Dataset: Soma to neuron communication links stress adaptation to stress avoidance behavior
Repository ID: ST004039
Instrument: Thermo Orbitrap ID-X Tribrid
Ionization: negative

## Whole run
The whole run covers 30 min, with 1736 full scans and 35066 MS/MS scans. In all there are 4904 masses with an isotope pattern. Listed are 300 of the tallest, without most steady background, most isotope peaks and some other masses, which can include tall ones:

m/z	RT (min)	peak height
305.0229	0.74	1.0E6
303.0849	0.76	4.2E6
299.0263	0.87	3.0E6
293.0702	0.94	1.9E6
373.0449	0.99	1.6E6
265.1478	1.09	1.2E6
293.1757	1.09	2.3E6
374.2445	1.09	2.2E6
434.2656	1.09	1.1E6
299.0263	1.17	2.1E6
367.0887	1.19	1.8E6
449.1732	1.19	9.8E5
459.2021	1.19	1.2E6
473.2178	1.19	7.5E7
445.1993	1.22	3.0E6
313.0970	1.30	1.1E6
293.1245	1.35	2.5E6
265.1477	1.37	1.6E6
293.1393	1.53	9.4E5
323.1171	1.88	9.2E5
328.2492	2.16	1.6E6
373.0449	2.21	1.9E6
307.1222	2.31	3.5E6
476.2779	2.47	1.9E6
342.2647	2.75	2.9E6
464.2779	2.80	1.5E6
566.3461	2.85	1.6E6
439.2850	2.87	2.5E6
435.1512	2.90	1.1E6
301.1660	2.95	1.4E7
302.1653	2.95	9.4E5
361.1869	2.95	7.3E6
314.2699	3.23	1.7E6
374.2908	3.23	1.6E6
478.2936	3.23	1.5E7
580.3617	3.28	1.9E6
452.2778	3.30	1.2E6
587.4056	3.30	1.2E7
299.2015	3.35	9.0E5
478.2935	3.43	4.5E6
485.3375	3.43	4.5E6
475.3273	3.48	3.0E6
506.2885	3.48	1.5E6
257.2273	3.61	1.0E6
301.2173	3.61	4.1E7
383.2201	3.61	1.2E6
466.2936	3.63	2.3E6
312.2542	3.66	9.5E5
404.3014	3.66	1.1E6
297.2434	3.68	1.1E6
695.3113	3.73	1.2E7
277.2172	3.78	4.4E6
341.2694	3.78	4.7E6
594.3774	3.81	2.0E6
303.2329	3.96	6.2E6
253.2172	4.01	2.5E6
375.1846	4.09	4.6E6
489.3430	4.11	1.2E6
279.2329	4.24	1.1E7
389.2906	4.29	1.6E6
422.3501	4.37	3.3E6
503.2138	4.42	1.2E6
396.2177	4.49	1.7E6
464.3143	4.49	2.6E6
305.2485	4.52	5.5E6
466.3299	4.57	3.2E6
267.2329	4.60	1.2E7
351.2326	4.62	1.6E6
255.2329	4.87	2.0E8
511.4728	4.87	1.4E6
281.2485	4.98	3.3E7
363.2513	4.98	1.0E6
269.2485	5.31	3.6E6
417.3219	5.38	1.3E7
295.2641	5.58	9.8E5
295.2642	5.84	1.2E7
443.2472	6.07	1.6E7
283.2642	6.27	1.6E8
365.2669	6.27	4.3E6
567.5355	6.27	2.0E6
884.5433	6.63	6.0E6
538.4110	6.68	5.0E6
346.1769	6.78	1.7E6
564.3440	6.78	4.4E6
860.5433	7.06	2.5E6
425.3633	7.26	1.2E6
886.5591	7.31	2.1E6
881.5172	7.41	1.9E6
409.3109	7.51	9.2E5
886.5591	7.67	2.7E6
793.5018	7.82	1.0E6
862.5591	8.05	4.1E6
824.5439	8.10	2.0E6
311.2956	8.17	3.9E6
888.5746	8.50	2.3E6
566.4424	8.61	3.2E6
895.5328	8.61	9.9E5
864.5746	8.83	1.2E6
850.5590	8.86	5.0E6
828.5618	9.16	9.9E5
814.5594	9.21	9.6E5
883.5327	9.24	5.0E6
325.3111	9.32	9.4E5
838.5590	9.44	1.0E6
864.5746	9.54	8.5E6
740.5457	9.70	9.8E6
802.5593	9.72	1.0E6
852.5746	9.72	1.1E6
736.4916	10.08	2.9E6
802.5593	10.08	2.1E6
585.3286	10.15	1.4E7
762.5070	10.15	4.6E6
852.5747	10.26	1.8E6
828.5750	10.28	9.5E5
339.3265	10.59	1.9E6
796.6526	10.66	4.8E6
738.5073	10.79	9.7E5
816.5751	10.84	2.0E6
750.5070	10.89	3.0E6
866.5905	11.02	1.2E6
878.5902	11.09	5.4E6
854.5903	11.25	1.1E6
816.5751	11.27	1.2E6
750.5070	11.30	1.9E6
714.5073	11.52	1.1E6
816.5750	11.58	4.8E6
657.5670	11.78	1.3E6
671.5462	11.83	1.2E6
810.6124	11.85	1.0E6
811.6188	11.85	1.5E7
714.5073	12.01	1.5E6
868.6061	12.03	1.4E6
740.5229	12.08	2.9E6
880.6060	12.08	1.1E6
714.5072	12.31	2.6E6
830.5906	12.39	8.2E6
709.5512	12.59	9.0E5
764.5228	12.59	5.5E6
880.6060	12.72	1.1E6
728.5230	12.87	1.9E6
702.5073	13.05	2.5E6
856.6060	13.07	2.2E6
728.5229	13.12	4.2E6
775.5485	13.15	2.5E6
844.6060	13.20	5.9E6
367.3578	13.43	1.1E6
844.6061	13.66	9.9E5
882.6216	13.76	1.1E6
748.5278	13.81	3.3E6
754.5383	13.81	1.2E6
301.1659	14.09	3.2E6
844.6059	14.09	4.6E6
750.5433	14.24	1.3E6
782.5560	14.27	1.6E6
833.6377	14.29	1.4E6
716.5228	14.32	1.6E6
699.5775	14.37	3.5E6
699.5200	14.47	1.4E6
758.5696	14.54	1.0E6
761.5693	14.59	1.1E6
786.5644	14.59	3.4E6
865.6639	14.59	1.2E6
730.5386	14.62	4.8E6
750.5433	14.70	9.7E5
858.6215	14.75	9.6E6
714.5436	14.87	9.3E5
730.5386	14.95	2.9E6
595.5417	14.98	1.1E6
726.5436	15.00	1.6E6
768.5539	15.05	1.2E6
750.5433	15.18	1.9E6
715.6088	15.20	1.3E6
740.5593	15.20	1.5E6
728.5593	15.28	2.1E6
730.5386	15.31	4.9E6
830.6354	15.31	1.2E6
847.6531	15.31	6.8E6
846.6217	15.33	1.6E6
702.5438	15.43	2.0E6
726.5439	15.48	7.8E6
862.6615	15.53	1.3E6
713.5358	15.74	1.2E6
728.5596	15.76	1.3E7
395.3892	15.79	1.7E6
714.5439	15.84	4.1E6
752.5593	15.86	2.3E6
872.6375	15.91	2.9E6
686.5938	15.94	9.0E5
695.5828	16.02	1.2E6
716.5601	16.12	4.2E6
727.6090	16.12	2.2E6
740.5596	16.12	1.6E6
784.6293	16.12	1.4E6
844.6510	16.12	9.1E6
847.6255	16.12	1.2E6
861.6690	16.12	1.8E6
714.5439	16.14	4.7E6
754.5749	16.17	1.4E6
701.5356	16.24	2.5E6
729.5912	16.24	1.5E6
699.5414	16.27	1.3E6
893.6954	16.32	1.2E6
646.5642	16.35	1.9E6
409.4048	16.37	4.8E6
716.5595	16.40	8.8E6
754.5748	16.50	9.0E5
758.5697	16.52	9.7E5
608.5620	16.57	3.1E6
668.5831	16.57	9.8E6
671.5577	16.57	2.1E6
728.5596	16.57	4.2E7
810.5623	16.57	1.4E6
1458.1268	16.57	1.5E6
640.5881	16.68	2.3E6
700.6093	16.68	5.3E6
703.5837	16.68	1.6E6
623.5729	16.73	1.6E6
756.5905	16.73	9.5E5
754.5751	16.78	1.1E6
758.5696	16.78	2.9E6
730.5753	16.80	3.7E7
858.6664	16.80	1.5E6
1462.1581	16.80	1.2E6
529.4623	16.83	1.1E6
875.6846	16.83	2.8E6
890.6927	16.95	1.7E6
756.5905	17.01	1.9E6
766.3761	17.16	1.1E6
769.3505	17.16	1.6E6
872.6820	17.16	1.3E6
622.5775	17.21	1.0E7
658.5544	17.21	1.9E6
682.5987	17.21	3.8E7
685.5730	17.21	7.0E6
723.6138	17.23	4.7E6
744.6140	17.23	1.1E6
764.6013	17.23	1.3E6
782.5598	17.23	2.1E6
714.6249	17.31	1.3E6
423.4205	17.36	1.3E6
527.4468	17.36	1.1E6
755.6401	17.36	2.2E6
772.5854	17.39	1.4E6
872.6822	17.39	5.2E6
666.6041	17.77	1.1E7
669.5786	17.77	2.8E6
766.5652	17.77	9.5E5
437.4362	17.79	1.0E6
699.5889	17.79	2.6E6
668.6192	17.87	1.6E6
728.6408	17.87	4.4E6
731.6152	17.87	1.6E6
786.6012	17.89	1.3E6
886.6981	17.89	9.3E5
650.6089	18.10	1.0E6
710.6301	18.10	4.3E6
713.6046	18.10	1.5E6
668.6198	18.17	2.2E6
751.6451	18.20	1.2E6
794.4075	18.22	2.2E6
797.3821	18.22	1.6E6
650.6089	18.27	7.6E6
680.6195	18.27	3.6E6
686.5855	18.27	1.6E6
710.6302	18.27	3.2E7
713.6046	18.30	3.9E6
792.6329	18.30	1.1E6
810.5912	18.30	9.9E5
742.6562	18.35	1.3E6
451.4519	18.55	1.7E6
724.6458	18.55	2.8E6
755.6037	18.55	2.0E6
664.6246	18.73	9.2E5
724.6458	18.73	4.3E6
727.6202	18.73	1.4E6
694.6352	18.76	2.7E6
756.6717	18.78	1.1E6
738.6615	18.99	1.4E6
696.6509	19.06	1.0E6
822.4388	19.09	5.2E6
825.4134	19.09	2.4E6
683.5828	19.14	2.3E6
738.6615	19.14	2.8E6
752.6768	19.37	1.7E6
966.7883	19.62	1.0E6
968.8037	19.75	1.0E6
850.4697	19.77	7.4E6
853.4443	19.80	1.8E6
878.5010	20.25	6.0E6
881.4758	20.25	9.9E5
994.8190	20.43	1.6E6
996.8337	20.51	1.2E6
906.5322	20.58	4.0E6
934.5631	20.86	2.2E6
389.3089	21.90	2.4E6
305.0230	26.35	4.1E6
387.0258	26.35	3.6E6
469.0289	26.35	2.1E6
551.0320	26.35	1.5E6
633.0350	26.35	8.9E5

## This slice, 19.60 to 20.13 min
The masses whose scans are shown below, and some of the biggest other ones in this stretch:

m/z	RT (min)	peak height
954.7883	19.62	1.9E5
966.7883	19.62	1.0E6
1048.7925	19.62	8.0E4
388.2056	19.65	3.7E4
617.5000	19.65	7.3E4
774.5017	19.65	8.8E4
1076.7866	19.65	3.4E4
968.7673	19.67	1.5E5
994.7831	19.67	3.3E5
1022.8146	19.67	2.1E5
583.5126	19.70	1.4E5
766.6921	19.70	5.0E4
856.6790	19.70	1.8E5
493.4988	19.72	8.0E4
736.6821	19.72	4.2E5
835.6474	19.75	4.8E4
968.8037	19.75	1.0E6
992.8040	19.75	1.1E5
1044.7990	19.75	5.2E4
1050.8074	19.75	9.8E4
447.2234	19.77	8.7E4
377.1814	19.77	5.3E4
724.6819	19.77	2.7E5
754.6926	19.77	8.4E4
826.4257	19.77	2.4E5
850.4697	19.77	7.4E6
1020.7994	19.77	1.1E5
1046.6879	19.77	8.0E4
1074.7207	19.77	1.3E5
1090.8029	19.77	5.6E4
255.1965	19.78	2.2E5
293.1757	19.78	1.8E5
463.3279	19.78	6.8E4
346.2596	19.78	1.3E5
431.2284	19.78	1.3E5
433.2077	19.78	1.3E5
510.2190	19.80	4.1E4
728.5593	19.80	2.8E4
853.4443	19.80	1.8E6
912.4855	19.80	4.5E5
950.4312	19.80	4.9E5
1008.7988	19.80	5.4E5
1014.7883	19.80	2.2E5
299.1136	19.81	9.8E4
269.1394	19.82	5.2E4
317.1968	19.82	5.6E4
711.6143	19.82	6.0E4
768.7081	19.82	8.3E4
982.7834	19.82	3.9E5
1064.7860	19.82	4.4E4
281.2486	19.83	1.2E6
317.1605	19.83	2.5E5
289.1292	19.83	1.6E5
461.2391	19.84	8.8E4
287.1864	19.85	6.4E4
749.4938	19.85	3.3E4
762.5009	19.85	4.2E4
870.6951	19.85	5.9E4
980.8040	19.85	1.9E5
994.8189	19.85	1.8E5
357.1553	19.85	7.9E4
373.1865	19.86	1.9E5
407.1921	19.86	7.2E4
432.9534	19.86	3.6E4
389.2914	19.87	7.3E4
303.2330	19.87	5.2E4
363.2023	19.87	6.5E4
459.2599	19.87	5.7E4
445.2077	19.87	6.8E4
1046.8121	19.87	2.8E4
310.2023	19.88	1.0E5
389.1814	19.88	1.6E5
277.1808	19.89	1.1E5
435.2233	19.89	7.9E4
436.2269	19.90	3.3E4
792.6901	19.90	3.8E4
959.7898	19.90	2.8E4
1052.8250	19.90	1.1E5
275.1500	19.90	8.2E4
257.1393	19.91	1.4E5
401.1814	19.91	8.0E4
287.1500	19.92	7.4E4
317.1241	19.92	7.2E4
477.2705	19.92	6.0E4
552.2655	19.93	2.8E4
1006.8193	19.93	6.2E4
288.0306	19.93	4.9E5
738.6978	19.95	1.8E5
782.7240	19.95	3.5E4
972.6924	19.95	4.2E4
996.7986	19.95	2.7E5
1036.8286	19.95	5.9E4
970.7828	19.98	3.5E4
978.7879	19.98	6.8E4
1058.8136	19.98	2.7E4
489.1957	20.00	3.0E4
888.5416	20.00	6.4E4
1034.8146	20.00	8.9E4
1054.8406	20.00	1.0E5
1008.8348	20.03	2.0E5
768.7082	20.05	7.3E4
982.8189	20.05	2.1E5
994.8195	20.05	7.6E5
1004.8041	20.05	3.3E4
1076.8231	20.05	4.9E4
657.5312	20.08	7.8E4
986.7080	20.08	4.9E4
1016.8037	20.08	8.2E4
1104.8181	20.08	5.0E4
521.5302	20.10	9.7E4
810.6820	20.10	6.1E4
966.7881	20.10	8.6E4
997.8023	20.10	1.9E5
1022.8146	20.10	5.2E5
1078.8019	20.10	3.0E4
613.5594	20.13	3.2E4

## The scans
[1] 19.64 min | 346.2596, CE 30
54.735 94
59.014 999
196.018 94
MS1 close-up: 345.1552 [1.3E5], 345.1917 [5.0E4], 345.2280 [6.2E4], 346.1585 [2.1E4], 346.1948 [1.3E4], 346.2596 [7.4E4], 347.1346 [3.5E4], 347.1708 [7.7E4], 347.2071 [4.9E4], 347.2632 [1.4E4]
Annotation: Composition C18H36NO5-; not identified further. This scan alone may not settle the call. (p = 0.96).
Assigned peaks: 59.014 C2H3O2-

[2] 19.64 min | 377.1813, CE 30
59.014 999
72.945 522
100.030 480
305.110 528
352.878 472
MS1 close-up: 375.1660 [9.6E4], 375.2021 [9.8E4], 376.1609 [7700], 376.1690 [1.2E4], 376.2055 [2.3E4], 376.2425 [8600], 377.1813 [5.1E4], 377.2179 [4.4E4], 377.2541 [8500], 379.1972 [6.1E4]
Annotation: Ion formula probably C17H29O9-. Much of the strong signal is not assigned to this ion. The spectrum may be mixed.

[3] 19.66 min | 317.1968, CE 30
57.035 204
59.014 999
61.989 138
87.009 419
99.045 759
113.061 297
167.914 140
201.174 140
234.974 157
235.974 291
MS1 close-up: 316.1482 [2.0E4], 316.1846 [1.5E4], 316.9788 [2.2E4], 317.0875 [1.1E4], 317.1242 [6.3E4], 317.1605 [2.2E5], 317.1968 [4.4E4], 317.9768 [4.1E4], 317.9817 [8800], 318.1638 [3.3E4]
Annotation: Composition C16H29O6-; not identified further. (p = 0.98).
Assigned peaks: 57.035 C3H5O-; 59.014 C2H3O2-; 87.009 C3H3O3-; 99.045 C5H7O2-; 113.061 C6H9O2-

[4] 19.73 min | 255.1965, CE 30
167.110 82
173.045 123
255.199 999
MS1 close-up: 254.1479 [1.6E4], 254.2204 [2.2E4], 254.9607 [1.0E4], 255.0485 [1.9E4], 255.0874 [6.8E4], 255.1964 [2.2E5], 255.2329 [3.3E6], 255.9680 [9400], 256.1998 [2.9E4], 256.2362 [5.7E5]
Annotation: Ion formula probably C15H27O3-. This ion alone may not settle the call. The spectrum may be mixed.

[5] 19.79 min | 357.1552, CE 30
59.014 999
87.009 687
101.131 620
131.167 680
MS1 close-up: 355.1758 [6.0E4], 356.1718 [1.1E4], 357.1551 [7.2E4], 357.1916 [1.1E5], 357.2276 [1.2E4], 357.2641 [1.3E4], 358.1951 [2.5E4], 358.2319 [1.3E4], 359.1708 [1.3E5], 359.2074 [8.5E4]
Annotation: Ion formula probably C17H25O8-. (p = 0.86) The spectrum may be mixed.
Assigned peaks: 59.014 C2H3O2-; 87.009 C3H3O3-

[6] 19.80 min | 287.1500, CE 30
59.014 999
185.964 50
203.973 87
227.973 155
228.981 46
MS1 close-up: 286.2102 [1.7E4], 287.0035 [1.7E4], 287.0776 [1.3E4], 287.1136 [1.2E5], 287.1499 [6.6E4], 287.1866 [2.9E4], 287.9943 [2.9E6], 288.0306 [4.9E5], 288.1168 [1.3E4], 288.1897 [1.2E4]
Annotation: Ion formula probably C14H23O6-. (p = 0.57) The spectrum may be mixed.
Assigned peaks: 59.014 C2H3O2-

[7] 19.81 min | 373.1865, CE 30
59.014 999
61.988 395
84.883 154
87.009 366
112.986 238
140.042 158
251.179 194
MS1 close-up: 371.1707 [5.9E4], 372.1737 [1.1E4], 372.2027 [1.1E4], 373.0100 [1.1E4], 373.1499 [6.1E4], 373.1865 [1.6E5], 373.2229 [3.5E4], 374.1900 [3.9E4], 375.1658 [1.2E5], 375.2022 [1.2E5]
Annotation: Ion formula probably C18H29O8-. This scan alone may not settle the call. (p = 0.88).
Assigned peaks: 59.014 C2H3O2-; 87.009 C3H3O3-

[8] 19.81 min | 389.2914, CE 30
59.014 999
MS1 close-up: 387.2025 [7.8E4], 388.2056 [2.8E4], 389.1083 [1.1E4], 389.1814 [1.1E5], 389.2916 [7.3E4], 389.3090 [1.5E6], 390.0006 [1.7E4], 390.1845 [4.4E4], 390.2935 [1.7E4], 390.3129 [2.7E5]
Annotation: Candidate ion formulas, none certain: C21H41O6- 0.39; C22H37N4O2- 0.11. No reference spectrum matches. The spectrum may be mixed.

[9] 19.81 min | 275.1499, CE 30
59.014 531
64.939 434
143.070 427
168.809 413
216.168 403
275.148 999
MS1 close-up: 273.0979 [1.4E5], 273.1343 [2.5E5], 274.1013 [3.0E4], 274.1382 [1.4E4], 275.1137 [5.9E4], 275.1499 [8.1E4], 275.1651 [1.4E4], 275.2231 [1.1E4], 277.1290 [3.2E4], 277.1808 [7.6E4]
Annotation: Ion formula probably C13H23O6-. The spectrum may be mixed.

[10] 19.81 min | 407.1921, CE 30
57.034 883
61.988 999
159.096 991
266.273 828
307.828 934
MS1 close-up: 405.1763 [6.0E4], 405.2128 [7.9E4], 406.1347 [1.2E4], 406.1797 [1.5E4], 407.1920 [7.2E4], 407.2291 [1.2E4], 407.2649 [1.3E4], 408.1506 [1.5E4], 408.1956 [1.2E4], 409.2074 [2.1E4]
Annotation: Ion formula probably C18H31O10-. This scan alone may not settle the call. Much of the strong signal is not assigned to this ion.

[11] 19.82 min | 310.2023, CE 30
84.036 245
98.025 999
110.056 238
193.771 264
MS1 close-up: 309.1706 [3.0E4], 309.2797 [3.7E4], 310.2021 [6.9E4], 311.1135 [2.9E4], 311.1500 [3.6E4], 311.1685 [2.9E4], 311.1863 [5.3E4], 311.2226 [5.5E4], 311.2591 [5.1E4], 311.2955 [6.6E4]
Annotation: Ion formula probably C17H28NO4-. (p = 0.80).
Assigned peaks: 98.025 C4H4NO2-

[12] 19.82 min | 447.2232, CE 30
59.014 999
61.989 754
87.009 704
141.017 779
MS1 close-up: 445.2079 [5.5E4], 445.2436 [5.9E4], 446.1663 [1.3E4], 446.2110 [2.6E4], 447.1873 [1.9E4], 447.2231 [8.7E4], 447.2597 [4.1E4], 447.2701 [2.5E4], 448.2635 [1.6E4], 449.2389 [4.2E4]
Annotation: Ion formula probably C21H35O10-. (p = 0.87).
Assigned peaks: 59.014 C2H3O2-; 87.009 C3H3O3-

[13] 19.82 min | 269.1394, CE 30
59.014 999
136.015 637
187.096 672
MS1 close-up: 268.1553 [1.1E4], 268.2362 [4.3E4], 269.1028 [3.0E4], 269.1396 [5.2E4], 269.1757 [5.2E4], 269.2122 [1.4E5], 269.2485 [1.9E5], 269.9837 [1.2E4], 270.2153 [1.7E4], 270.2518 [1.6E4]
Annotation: Composition C14H21O5-; not identified further. This scan alone may not settle the call. The spectrum may be mixed.

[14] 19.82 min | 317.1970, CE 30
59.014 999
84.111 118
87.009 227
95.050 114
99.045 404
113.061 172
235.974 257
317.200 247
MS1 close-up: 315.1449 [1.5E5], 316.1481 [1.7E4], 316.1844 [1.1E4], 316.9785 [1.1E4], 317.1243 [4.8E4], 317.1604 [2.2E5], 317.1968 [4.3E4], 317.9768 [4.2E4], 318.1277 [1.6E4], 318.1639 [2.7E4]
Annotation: Ion formula probably C16H29O6-. (p = 0.61) The spectrum may be mixed.
Assigned peaks: 59.014 C2H3O2-; 87.009 C3H3O3-; 95.050 C6H7O-; 99.045 C5H7O2-; 113.061 C6H9O2-; 317.200 C16H29O6- precursor

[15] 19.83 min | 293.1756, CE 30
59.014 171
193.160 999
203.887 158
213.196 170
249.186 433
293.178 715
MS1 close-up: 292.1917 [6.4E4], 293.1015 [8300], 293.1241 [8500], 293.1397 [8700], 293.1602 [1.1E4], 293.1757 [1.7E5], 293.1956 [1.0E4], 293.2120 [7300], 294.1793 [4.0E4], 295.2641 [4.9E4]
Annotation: Mass differences fit CO2 to 249.186. No formula scored well. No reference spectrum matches.

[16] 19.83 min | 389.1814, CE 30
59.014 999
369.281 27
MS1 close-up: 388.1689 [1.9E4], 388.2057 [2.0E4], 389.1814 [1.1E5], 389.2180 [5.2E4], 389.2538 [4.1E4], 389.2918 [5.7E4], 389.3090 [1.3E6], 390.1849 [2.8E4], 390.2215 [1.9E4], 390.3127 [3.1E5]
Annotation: Ion formula probably C18H29O9-. (p = 0.67) The spectrum may be mixed.
Assigned peaks: 59.014 C2H3O2-

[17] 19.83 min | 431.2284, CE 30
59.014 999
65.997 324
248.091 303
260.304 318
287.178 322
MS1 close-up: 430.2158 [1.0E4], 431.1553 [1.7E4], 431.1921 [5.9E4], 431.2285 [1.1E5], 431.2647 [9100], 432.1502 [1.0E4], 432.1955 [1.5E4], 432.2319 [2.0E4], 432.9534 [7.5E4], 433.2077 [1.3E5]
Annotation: Composition C21H35O9-; not identified further. This scan alone may not settle the call. (p = 0.93).
Assigned peaks: 59.014 C2H3O2-

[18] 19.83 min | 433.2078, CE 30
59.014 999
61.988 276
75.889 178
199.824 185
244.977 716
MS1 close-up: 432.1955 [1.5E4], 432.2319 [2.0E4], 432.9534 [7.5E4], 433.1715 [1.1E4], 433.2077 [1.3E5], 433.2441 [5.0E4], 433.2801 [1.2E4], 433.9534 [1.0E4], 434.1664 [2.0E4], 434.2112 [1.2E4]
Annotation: Ion formula probably C20H33O10-. This scan alone may not settle the call. Much of the strong signal is not assigned to this ion. The spectrum may be mixed.

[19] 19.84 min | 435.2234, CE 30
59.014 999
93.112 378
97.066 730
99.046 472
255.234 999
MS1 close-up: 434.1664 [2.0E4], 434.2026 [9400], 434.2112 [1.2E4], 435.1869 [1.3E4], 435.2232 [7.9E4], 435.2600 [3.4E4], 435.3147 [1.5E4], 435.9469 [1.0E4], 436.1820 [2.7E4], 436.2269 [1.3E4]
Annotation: Ion formula probably C20H35O10-. This scan alone may not settle the call. (p = 0.83) The spectrum may be mixed.
Assigned peaks: 59.014 C2H3O2-; 97.066 C6H9O-; 99.046 C5H7O2-

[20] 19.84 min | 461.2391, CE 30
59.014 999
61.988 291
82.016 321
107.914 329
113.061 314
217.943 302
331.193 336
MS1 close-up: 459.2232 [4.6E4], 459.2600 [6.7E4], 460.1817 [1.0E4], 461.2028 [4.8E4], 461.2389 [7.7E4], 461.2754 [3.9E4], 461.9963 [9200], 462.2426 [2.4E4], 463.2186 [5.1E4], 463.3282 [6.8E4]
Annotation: Ion formula probably C22H37O10-. The spectrum may be mixed.

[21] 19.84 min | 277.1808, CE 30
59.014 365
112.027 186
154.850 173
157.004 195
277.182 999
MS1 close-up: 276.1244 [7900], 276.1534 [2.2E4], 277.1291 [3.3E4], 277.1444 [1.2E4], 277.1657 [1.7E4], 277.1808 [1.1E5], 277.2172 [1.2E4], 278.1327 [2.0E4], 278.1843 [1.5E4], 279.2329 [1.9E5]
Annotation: Ion formula probably C17H25O3-.

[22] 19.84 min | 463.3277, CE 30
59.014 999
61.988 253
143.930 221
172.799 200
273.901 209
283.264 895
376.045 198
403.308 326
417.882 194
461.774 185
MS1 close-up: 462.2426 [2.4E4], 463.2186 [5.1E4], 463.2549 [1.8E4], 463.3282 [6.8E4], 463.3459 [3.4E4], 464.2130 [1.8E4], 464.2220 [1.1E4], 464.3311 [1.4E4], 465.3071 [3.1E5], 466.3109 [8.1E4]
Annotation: Ion formula probably C24H47O8-. This ion alone may not settle the call. (p = 0.84) The spectrum may be mixed.
Assigned peaks: 59.014 C2H3O2-; 283.264 C18H35O2-

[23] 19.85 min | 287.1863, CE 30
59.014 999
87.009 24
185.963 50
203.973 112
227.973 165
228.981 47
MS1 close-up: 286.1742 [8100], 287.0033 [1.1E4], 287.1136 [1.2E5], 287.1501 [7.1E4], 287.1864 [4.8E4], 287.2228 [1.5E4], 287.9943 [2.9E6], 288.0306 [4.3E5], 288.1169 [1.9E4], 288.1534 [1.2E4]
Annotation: Ion formula probably C15H27O5-. This ion alone may not settle the call. (p = 0.74) The spectrum may be mixed.
Assigned peaks: 59.014 C2H3O2-

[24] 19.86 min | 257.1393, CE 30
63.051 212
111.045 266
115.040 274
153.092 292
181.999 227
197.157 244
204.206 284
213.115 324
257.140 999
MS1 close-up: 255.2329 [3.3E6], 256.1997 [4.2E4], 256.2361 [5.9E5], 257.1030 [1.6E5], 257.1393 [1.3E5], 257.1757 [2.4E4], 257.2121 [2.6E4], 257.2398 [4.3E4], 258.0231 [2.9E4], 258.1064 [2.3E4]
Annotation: Composition C13H21O5-; not identified further. This scan alone may not settle the call. The spectrum may be mixed.

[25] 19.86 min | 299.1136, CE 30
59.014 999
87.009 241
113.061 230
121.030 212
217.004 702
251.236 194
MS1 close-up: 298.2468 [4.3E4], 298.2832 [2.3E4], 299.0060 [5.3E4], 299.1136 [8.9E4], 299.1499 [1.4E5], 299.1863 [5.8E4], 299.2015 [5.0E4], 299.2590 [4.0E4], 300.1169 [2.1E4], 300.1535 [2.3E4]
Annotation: Ion formula probably C14H19O7-. This scan alone may not settle the call. (p = 0.84) The spectrum may be mixed.
Assigned peaks: 59.014 C2H3O2-; 87.009 C3H3O3-; 113.061 C6H9O2-; 121.030 C7H5O2-

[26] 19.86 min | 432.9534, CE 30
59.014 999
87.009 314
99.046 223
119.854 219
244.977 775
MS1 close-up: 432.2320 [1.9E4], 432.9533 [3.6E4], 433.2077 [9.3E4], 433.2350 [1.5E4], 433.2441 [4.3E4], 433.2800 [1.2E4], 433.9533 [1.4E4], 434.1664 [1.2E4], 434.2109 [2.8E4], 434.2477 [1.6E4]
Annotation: Likely inorganic or metal-containing ion. This scan alone may not settle the call. (p = 0.78) The spectrum may be mixed.

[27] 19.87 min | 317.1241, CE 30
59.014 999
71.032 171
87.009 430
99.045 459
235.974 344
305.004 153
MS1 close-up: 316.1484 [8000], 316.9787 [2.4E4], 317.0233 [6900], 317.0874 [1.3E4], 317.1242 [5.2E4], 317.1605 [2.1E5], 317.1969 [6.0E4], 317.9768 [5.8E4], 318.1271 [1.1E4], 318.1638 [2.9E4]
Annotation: Composition C14H21O8-; not identified further. This scan alone may not settle the call. (p = 0.96) The spectrum may be mixed.
Assigned peaks: 59.014 C2H3O2-; 87.009 C3H3O3-; 99.045 C5H7O2-

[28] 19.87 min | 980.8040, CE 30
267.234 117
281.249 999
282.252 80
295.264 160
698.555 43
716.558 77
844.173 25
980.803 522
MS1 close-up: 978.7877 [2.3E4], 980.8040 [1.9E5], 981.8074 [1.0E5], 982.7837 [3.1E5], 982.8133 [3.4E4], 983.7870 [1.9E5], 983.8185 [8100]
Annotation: C58H111NO8P-; most likely C58H112NO8P as [M-H]-. No structure assigned. (p = 0.81). Likely class: Glycerophospholipids.
Structure candidates for C58H112NO8P [M-H]-, most likely first: 16% CCCCCCCCC=CCCCCCCCC(=O)OC(COC=CCCCCCCCCCCCCC(C)C)COP(=O)(O)OCCNC(=O)CCCCCCCCCCCCCCCCC; 84% not listed
Assigned peaks: 281.249 C18H33O2-; 295.264 C19H35O2-; 716.558 C40H79NO7P-; 980.803 C58H111NO8P- precursor

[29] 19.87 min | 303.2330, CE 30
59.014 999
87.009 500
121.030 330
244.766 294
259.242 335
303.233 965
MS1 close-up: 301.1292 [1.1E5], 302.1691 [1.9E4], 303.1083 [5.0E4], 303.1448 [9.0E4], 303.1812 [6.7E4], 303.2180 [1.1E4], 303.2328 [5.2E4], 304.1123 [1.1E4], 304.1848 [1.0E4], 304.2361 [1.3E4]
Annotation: C20H31O2-; most likely C20H32O2 as [M-H]-. No structure assigned. (p = 0.85) The spectrum may be mixed.
Assigned peaks: 59.014 C2H3O2-; 121.030 C7H5O2-; 303.233 C20H31O2- precursor

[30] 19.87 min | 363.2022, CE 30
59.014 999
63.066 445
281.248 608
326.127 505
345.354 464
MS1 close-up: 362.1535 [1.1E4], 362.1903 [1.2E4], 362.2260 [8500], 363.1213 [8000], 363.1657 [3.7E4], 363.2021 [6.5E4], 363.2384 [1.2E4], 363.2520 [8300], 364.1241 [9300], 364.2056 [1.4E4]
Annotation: Ion formula probably C17H31O8-. Much of the strong signal is not assigned to this ion.

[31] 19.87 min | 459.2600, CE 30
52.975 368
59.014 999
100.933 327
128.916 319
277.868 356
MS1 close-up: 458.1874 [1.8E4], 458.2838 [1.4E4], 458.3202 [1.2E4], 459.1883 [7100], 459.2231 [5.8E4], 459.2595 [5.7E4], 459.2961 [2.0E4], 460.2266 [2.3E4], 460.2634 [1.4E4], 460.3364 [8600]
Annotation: Ion formula probably C23H39O9-. This scan alone may not settle the call. Much of the strong signal is not assigned to this ion. The spectrum may be mixed.

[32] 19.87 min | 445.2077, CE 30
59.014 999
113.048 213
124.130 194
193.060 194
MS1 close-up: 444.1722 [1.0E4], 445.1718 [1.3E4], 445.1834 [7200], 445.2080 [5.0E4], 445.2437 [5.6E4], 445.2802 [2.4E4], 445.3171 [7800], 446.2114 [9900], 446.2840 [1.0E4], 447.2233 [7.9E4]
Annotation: Ion formula probably C21H33O10-. This scan alone may not settle the call. (p = 0.77) The spectrum may be mixed.
Assigned peaks: 59.014 C2H3O2-

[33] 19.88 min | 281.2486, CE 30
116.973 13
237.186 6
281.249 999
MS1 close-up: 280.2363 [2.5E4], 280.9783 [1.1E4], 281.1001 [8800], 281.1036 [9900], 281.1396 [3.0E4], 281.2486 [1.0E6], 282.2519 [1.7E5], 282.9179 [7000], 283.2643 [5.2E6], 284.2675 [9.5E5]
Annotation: Composition C18H33O2-; not identified further. Possibly formed in the source.

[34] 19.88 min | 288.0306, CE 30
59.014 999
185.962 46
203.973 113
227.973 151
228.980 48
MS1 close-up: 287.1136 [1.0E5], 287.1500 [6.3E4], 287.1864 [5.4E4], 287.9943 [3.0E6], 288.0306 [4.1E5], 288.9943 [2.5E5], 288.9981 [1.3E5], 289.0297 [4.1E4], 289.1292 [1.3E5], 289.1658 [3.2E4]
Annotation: Candidate ion formulas, none certain: C11H12Cl2N3O2- 0.16. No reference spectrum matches. The spectrum may be mixed.

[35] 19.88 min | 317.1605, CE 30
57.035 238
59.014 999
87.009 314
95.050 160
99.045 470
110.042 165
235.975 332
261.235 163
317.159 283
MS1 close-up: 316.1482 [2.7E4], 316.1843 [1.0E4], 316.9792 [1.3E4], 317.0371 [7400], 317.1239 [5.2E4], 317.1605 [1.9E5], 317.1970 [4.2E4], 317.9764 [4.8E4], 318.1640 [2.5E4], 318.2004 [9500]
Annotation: Ion formula probably C15H25O7-. (p = 0.84).
Assigned peaks: 57.035 C3H5O-; 59.014 C2H3O2-; 87.009 C3H3O3-; 95.050 C6H7O-; 99.045 C5H7O2-; 317.159 C15H25O7- precursor

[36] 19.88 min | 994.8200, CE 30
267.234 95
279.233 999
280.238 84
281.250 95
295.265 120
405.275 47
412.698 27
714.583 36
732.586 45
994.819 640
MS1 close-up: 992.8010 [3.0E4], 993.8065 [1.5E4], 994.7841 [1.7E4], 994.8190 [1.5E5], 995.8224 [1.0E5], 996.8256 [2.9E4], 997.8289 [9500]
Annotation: C59H113NO8P-; most likely C59H114NO8P as [M-H]-. No structure assigned. (p = 0.96). Likely class: Glycerophospholipids.
Structure candidates for C59H114NO8P [M-H]-, most likely first: 25% CCCCCC=CCC=CCCCCCCCC(=O)OC(COCCCCCCCCCCCCCCCCCC)COP(=O)(O)OCCNC(=O)CCCCCCCCCCCCCCCCC; 20% CCCCCC=CCC=CCCCCCCCC(=O)OC(COCCCCCCCCCCCCCCCCCCCC)COP(=O)(O)OCCNC(=O)CCCCCCCCCCCCCCC; 55% not listed
Assigned peaks: 279.233 C18H31O2-; 994.819 C59H113NO8P- precursor

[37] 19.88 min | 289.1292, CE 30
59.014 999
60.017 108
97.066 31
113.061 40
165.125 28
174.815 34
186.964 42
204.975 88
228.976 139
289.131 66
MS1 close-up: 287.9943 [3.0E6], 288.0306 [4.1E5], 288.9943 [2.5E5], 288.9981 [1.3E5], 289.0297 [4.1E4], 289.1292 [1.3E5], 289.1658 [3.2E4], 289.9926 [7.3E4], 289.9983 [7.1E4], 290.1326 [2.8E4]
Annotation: Ion formula probably C13H21O7-. This ion alone may not settle the call. (p = 0.84) The spectrum may be mixed.
Assigned peaks: 59.014 C2H3O2-; 289.131 C13H21O7- precursor

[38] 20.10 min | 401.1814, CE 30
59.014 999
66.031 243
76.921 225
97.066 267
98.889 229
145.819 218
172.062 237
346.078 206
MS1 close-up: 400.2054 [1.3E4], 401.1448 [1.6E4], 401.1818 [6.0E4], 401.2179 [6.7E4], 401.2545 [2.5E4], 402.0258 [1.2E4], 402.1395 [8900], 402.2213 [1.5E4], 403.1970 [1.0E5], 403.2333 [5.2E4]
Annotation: Ion formula probably C19H29O9-. Much of the strong signal is not assigned to this ion. The spectrum may be mixed.

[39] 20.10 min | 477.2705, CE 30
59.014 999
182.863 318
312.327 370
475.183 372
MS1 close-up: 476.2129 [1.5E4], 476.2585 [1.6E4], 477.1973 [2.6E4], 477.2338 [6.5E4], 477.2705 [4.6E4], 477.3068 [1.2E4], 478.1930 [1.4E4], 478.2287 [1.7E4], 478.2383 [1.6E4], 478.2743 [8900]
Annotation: Ion formula probably C23H41O10-. This scan alone may not settle the call. The spectrum may be mixed.

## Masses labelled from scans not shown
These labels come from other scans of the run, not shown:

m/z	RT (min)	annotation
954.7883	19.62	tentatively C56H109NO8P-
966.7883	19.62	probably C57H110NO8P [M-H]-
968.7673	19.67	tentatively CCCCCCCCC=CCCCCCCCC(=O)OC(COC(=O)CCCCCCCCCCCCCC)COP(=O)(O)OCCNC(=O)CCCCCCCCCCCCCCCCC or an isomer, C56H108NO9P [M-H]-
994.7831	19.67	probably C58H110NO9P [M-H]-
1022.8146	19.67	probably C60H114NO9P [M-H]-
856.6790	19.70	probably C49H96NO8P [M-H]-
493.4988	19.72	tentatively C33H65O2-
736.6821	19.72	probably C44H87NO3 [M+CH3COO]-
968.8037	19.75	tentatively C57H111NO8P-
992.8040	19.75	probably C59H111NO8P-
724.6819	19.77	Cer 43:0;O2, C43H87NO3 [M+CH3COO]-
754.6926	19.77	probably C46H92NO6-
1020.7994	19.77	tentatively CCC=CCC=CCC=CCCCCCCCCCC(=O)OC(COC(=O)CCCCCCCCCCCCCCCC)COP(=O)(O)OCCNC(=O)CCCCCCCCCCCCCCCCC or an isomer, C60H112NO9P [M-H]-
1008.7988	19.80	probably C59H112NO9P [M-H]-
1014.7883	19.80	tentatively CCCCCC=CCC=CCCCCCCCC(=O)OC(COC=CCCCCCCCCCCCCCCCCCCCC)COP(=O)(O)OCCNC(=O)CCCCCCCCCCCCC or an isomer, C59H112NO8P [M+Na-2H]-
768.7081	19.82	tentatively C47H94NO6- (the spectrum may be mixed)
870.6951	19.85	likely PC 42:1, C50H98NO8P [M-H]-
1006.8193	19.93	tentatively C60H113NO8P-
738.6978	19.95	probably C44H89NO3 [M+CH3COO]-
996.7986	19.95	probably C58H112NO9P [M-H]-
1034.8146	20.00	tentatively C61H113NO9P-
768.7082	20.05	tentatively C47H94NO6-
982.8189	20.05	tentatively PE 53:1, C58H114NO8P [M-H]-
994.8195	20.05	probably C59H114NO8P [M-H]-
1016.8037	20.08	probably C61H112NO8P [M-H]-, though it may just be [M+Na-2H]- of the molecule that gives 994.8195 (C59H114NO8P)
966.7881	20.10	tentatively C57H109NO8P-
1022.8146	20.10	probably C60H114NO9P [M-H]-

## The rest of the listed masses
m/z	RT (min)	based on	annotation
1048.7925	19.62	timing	probably [M-H+CH3COONa]- of the molecule that gives 966.7883 (C57H110NO8P)
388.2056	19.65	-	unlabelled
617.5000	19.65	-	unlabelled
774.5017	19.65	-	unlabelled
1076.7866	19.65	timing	probably [M-H+CH3COONa]- of the molecule that gives 994.7831 (C58H110NO9P)
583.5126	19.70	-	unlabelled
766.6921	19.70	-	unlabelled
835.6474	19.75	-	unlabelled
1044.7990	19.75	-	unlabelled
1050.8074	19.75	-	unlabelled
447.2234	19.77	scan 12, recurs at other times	tentatively C21H35O10- (perhaps background, or a peak's tail)
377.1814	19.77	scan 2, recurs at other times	tentatively C17H29O9- (the spectrum may be mixed) (perhaps background, or a peak's tail)
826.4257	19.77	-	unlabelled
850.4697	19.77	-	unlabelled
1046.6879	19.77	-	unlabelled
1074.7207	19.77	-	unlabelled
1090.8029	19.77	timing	probably [M-H+CH3COONa]- of the molecule that gives 1008.7988 (C59H112NO9P)
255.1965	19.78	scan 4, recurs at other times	tentatively C15H27O3- (the spectrum may be mixed) (perhaps background, or a peak's tail)
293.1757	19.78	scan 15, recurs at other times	unlabelled (perhaps background, or a peak's tail)
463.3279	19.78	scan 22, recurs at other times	tentatively C24H47O8- (the spectrum may be mixed) (perhaps background, or a peak's tail)
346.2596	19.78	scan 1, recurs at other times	probably C18H36NO5- (perhaps background, or a peak's tail)
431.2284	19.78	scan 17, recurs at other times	probably C21H35O9- (perhaps background, or a peak's tail)
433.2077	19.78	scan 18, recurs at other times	tentatively C20H33O10- (the spectrum may be mixed) (perhaps background, or a peak's tail)
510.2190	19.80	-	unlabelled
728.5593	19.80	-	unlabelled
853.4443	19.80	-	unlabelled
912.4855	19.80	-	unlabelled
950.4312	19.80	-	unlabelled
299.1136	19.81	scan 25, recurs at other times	tentatively C14H19O7- (the spectrum may be mixed) (perhaps background, or a peak's tail)
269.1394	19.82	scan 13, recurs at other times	probably C14H21O5- (the spectrum may be mixed) (perhaps background, or a peak's tail)
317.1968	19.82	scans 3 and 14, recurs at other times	C16H29O6- (perhaps background, or a peak's tail)
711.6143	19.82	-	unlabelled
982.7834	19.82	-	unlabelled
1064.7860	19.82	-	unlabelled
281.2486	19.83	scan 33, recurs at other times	probably C18H33O2- (perhaps background, or a peak's tail)
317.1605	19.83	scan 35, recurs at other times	tentatively C15H25O7- (perhaps background, or a peak's tail)
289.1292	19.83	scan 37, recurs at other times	tentatively C13H21O7- (the spectrum may be mixed) (perhaps background, or a peak's tail)
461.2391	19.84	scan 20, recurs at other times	tentatively C22H37O10- (the spectrum may be mixed) (perhaps background, or a peak's tail)
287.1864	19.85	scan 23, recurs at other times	tentatively C15H27O5- (the spectrum may be mixed) (perhaps background, or a peak's tail)
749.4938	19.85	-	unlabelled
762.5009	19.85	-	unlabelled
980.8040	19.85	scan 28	probably C58H112NO8P [M-H]-
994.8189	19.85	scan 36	probably C59H114NO8P [M-H]-
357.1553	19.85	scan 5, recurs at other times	tentatively C17H25O8- (the spectrum may be mixed) (perhaps background, or a peak's tail)
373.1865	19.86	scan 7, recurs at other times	tentatively C18H29O8- (perhaps background, or a peak's tail)
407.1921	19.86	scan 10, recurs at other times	tentatively C18H31O10- (the spectrum may be mixed) (perhaps background, or a peak's tail)
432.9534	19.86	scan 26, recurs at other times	probably an inorganic or metal-containing ion (perhaps background, or a peak's tail)
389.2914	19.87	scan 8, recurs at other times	unlabelled (perhaps background, or a peak's tail)
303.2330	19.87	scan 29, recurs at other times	probably C20H32O2 [M-H]- (the spectrum may be mixed) (perhaps background, or a peak's tail)
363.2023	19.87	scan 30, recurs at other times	tentatively C17H31O8- (the spectrum may be mixed) (perhaps background, or a peak's tail)
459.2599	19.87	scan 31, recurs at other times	tentatively C23H39O9- (the spectrum may be mixed) (perhaps background, or a peak's tail)
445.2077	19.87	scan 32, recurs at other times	tentatively C21H33O10- (the spectrum may be mixed) (perhaps background, or a peak's tail)
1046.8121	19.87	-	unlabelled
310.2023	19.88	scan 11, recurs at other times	tentatively C17H28NO4- (perhaps background, or a peak's tail)
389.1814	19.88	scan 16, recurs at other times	tentatively C18H29O9- (the spectrum may be mixed) (perhaps background, or a peak's tail)
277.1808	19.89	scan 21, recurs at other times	tentatively C17H25O3- (perhaps background, or a peak's tail)
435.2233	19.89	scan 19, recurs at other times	tentatively C20H35O10- (the spectrum may be mixed) (perhaps background, or a peak's tail)
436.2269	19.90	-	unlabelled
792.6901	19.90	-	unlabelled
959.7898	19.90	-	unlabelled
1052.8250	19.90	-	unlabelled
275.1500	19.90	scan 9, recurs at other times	tentatively C13H23O6- (the spectrum may be mixed) (perhaps background, or a peak's tail)
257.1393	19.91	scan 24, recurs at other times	probably C13H21O5- (the spectrum may be mixed) (perhaps background, or a peak's tail)
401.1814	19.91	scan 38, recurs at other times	tentatively C19H29O9- (the spectrum may be mixed) (perhaps background, or a peak's tail)
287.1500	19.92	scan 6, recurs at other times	tentatively C14H23O6- (the spectrum may be mixed) (perhaps background, or a peak's tail)
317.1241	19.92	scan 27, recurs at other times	probably C14H21O8- (the spectrum may be mixed) (perhaps background, or a peak's tail)
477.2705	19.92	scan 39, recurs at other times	tentatively C23H41O10- (the spectrum may be mixed) (perhaps background, or a peak's tail)
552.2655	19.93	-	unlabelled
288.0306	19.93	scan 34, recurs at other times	unlabelled (perhaps background, or a peak's tail)
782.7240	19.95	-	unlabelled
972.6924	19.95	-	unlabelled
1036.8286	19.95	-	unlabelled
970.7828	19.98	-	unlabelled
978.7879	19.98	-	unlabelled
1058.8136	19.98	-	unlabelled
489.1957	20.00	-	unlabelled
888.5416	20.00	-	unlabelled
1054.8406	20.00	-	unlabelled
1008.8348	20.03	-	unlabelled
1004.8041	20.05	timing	probably [M+Na-2H]- of the molecule that gives 982.8189 (tentatively PE 53:1)
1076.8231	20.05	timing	probably [M-H+CH3COONa]- of the molecule that gives 994.8195 (C59H114NO8P)
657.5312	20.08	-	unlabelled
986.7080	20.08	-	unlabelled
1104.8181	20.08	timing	probably [M-H+CH3COONa]- of the molecule that gives 1022.8146 (C60H114NO9P)
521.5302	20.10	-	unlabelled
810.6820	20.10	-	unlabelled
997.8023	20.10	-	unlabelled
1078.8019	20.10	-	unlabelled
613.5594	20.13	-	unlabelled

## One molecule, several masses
- At 19.62 min, 2 masses probably come from one molecule, C57H110NO8P: 966.7883 [M-H]- and 1048.7925 [M-H+CH3COONa]-.
- At 19.67 min, 2 masses probably come from one molecule, C58H110NO9P: 994.7831 [M-H]- and 1076.7866 [M-H+CH3COONa]-.
- At 19.80 min, 2 masses probably come from one molecule, C59H112NO9P: 1008.7988 [M-H]- and 1090.8029 [M-H+CH3COONa]-.
- At 20.05 min, 2 masses probably come from one molecule, tentatively PE 53:1 (C58H114NO8P): 982.8189 [M-H]- and 1004.8041 [M+Na-2H]-.
- At 20.05 min, 2 masses probably come from one molecule, C59H114NO8P: 994.8195 [M-H]- and 1076.8231 [M-H+CH3COONa]-.
- At 20.10 min, 2 masses probably come from one molecule, C60H114NO9P: 1022.8146 [M-H]- and 1104.8181 [M-H+CH3COONa]-.